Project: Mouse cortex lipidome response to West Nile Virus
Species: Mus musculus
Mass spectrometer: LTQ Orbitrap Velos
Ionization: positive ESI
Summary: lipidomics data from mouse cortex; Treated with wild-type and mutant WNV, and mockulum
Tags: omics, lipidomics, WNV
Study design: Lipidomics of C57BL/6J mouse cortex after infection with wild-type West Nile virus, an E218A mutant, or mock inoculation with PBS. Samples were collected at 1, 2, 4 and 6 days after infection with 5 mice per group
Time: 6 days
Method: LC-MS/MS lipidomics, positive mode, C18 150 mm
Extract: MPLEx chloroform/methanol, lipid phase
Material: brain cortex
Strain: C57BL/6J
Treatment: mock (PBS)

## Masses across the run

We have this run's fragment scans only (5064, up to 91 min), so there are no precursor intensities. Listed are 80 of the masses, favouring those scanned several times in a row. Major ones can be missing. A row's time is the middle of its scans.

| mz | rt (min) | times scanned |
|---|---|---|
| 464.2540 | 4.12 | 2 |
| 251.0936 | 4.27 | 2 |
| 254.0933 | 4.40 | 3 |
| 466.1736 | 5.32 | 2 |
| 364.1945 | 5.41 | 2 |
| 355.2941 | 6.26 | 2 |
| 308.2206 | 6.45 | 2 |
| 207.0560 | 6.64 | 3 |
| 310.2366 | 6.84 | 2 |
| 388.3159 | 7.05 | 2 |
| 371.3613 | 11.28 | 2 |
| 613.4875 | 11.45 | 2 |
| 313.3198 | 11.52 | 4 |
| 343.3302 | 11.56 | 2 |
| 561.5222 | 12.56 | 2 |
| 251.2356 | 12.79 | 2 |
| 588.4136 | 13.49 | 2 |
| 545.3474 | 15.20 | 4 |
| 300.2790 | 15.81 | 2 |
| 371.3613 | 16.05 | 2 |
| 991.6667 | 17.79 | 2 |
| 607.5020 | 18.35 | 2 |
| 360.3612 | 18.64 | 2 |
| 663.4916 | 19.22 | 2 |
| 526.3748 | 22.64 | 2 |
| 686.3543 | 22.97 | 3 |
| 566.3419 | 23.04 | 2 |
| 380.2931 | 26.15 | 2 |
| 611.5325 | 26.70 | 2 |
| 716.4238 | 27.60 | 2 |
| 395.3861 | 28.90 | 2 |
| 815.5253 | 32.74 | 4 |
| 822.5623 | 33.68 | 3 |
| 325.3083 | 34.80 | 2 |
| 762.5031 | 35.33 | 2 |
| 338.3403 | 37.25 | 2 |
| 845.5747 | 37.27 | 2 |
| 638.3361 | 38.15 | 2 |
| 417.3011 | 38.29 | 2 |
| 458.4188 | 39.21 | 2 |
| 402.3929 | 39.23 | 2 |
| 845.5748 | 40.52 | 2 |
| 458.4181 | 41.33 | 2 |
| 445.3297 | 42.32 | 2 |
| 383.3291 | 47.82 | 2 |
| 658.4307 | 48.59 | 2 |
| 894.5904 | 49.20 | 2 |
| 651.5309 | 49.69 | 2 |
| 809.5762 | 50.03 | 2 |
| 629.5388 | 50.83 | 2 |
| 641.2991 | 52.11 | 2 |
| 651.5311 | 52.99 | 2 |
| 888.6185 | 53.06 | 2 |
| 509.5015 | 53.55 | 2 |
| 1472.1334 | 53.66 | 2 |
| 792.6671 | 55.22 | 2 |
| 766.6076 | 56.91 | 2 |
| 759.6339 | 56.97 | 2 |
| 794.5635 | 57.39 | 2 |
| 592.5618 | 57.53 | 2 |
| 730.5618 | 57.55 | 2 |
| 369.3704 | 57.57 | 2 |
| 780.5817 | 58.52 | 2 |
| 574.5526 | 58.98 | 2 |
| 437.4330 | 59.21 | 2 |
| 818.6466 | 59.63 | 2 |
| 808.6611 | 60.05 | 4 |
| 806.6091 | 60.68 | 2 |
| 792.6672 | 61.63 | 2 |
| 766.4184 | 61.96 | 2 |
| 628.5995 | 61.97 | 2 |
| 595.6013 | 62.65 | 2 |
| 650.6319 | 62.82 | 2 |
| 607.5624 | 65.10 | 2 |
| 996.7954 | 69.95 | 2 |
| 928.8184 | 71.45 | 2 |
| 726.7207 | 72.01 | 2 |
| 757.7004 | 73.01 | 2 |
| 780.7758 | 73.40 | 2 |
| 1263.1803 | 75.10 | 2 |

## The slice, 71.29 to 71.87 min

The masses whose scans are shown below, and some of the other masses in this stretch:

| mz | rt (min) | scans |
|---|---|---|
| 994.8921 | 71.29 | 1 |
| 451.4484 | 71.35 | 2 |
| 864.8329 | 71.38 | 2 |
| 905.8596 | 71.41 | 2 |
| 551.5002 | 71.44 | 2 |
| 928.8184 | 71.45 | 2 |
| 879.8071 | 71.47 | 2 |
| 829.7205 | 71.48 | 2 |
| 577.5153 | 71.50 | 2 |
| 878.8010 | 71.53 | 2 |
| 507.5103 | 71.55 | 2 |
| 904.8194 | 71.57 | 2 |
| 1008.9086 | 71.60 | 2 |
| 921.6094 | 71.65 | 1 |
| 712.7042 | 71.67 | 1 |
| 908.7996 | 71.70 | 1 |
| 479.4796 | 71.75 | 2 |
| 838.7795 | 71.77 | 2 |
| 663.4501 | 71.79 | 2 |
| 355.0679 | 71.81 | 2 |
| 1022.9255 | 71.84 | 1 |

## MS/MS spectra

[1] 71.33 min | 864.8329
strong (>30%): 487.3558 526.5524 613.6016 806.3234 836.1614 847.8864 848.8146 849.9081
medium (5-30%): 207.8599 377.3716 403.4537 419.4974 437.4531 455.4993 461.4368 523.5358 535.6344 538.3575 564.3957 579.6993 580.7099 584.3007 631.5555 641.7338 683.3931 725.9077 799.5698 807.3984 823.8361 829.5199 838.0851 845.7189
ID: Tentative composition C55H110NO5+.

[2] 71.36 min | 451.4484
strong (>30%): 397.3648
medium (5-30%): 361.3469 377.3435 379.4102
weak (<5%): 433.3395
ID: Tentative composition C30H59O2+. A better scan would help confirm this. Some main peaks are unassigned, so the spectrum may be mixed.

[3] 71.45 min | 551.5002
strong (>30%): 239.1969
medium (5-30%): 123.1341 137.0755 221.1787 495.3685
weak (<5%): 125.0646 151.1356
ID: Ion formula C35H67O4+; adduct and structure open. A better scan would help confirm this.

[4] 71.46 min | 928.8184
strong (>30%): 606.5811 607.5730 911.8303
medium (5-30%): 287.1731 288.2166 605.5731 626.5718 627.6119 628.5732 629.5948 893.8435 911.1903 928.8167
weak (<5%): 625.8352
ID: Tentative composition C59H108NO6+. The selected precursor is its M+2 isotope peak.

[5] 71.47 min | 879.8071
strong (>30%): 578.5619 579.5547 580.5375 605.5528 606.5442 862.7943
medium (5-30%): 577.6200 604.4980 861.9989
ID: Tentative composition C54H107N2O6+. A better scan would help confirm this. Estimated probability 0.75.
Peak formulas, by exact mass:
  606.5442: C38H72NO4+

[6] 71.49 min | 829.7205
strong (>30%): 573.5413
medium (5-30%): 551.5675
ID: Tentative composition C48H97N2O8+. Estimated probability 0.62.
Peak formulas, by exact mass:
  573.5413: C35H73O5+

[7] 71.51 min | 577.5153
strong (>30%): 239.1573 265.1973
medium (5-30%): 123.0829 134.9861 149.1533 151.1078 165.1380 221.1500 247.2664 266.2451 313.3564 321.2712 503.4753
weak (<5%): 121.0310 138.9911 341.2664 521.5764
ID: Ion formula C37H69O4+; adduct and structure open. A better scan would help confirm this.

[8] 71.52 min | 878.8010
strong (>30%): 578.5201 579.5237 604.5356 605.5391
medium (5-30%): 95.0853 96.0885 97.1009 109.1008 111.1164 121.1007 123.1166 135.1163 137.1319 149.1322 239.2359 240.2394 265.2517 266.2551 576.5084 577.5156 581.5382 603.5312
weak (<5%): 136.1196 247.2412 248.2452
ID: Low-mass fragments fit 149.1322 C11H17+, 137.1319 C10H17+, 135.1163 C10H15+, 123.1166 C9H15+, 121.1007 C9H13+, 111.1164 C8H15+, 109.1008 C8H13+, 97.1009 C7H13+, 95.0853 C7H11+. No formula scored well. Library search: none.

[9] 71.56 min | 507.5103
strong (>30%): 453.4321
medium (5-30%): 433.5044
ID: Tentative composition C34H67O2+. A better scan would help confirm this. Some main peaks are unassigned, so the spectrum may be mixed.

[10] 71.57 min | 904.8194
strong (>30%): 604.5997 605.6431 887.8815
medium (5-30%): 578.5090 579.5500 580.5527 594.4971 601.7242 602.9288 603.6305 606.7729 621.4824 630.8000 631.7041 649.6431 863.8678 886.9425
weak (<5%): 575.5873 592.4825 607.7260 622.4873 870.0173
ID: Tentative composition C57H108NO6+. The selected precursor is its M+2 isotope peak.

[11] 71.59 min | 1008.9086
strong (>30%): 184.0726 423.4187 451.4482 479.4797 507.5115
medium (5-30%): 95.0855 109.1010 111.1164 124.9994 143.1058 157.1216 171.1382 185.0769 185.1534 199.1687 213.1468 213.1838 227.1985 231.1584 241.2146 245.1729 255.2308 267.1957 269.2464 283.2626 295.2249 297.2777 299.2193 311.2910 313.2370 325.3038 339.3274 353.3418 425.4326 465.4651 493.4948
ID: Low-mass fragments fit 171.1382 C10H19O2+, 111.1164 C8H15+, 109.1010 C8H13+, 95.0855 C7H11+. No formula scored well. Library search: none.

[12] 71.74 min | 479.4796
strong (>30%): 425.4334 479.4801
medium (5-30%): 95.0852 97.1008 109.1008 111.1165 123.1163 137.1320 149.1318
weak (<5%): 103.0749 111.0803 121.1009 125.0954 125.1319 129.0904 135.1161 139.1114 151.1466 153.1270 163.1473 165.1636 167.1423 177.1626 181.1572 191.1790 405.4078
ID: Tentative composition C32H63O2+. Estimated probability 0.58.
Peak formulas, by exact mass:
  95.0852: C7H11+
  97.1008: C7H13+
  103.0749: C5H11O2+
  109.1008: C8H13+
  111.0803: C7H11O+
  111.1165: C8H15+
  121.1009: C9H13+
  123.1163: C9H15+
  125.0954: C8H13O+
  125.1319: C9H17+
  129.0904: C7H13O2+
  135.1161: C10H15+
  137.1320: C10H17+
  139.1114: C9H15O+
  149.1318: C11H17+
  153.1270: C10H17O+
  163.1473: C12H19+
  165.1636: C12H21+
  167.1423: C11H19O+
  177.1626: C13H21+
  191.1790: C14H23+
  405.4078: C28H53O+ (C4H10O lost)
  425.4334: C28H57O2+ (C4H6 lost)
  479.4801: C32H63O2+ (precursor)

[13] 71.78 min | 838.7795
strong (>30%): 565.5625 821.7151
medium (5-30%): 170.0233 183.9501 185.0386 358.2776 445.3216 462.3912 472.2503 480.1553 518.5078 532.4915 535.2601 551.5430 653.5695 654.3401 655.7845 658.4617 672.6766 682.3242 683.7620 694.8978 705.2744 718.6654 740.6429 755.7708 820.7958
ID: Tentative composition C52H104NO6+.

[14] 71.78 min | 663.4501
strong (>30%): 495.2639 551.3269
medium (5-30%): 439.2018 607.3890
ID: Neutral formula C42H63O4P ([M+H]+); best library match Tris(2,4-di-tert-butylphenyl)phosphate, SMILES CC(C)(C)c1ccc(OP(=O)(Oc2ccc(C(C)(C)C)cc2C(C)(C)C)Oc2ccc(C(C)(C)C)cc2C(C)(C)C)c(C(C)(C)C)c1. Regioisomers cannot be ruled out by MS2. Class: Organic acids and derivatives > Organic phosphoric acids and derivatives.
Peak formulas, by exact mass:
  439.2018: C26H32O4P+
  495.2639: C30H40O4P+
  551.3269: C34H48O4P+
  607.3890: C38H56O4P+ (C4H8 lost)

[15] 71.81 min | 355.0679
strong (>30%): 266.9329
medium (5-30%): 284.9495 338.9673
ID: Likely siloxane background ion. A better scan would help confirm this. Estimated probability 0.93.

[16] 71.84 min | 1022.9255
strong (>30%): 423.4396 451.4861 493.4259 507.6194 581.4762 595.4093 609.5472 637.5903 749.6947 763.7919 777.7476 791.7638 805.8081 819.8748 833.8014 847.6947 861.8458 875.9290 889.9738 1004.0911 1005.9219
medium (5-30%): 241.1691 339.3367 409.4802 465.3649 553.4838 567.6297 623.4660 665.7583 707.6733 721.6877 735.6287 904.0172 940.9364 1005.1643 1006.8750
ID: Tentative composition C63H124NO8+. A better scan would help confirm this.

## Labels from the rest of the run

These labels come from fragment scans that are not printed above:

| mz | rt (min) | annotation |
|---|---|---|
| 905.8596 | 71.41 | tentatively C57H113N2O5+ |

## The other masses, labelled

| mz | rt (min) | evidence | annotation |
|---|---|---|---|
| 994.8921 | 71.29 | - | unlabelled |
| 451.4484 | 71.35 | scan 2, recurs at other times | tentatively C30H59O2+ (the spectrum may be mixed) (perhaps background, or a peak's tail) |
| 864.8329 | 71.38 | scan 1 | tentatively C55H110NO5+ |
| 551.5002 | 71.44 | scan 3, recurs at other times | probably C35H67O4+ (perhaps background, or a peak's tail) |
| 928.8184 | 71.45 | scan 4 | perhaps an isotope peak of C59H108NO6+ |
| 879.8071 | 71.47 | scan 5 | tentatively C54H107N2O6+ |
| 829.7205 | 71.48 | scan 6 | tentatively C48H97N2O8+ |
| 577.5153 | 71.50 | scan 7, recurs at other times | probably C37H69O4+ (perhaps background, or a peak's tail) |
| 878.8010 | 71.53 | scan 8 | unlabelled |
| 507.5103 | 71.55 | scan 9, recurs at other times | tentatively C34H67O2+ (the spectrum may be mixed) (perhaps background, or a peak's tail) |
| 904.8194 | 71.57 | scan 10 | perhaps an isotope peak of C57H108NO6+ |
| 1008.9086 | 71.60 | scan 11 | unlabelled |
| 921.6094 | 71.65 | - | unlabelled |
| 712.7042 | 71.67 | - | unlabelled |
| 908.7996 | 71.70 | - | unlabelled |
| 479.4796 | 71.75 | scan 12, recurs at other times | tentatively C32H63O2+ (perhaps background, or a peak's tail) |
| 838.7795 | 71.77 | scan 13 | tentatively C52H104NO6+ |
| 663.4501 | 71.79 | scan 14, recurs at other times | putatively Tris(2,4-di-tert-butylphenyl)phosphate, C42H63O4P [M+H]+, usually a lab contaminant (perhaps background, or a peak's tail) |
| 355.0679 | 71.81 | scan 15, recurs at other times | probably a siloxane background ion (perhaps background, or a peak's tail) |
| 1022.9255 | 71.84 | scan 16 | tentatively C63H124NO8+ |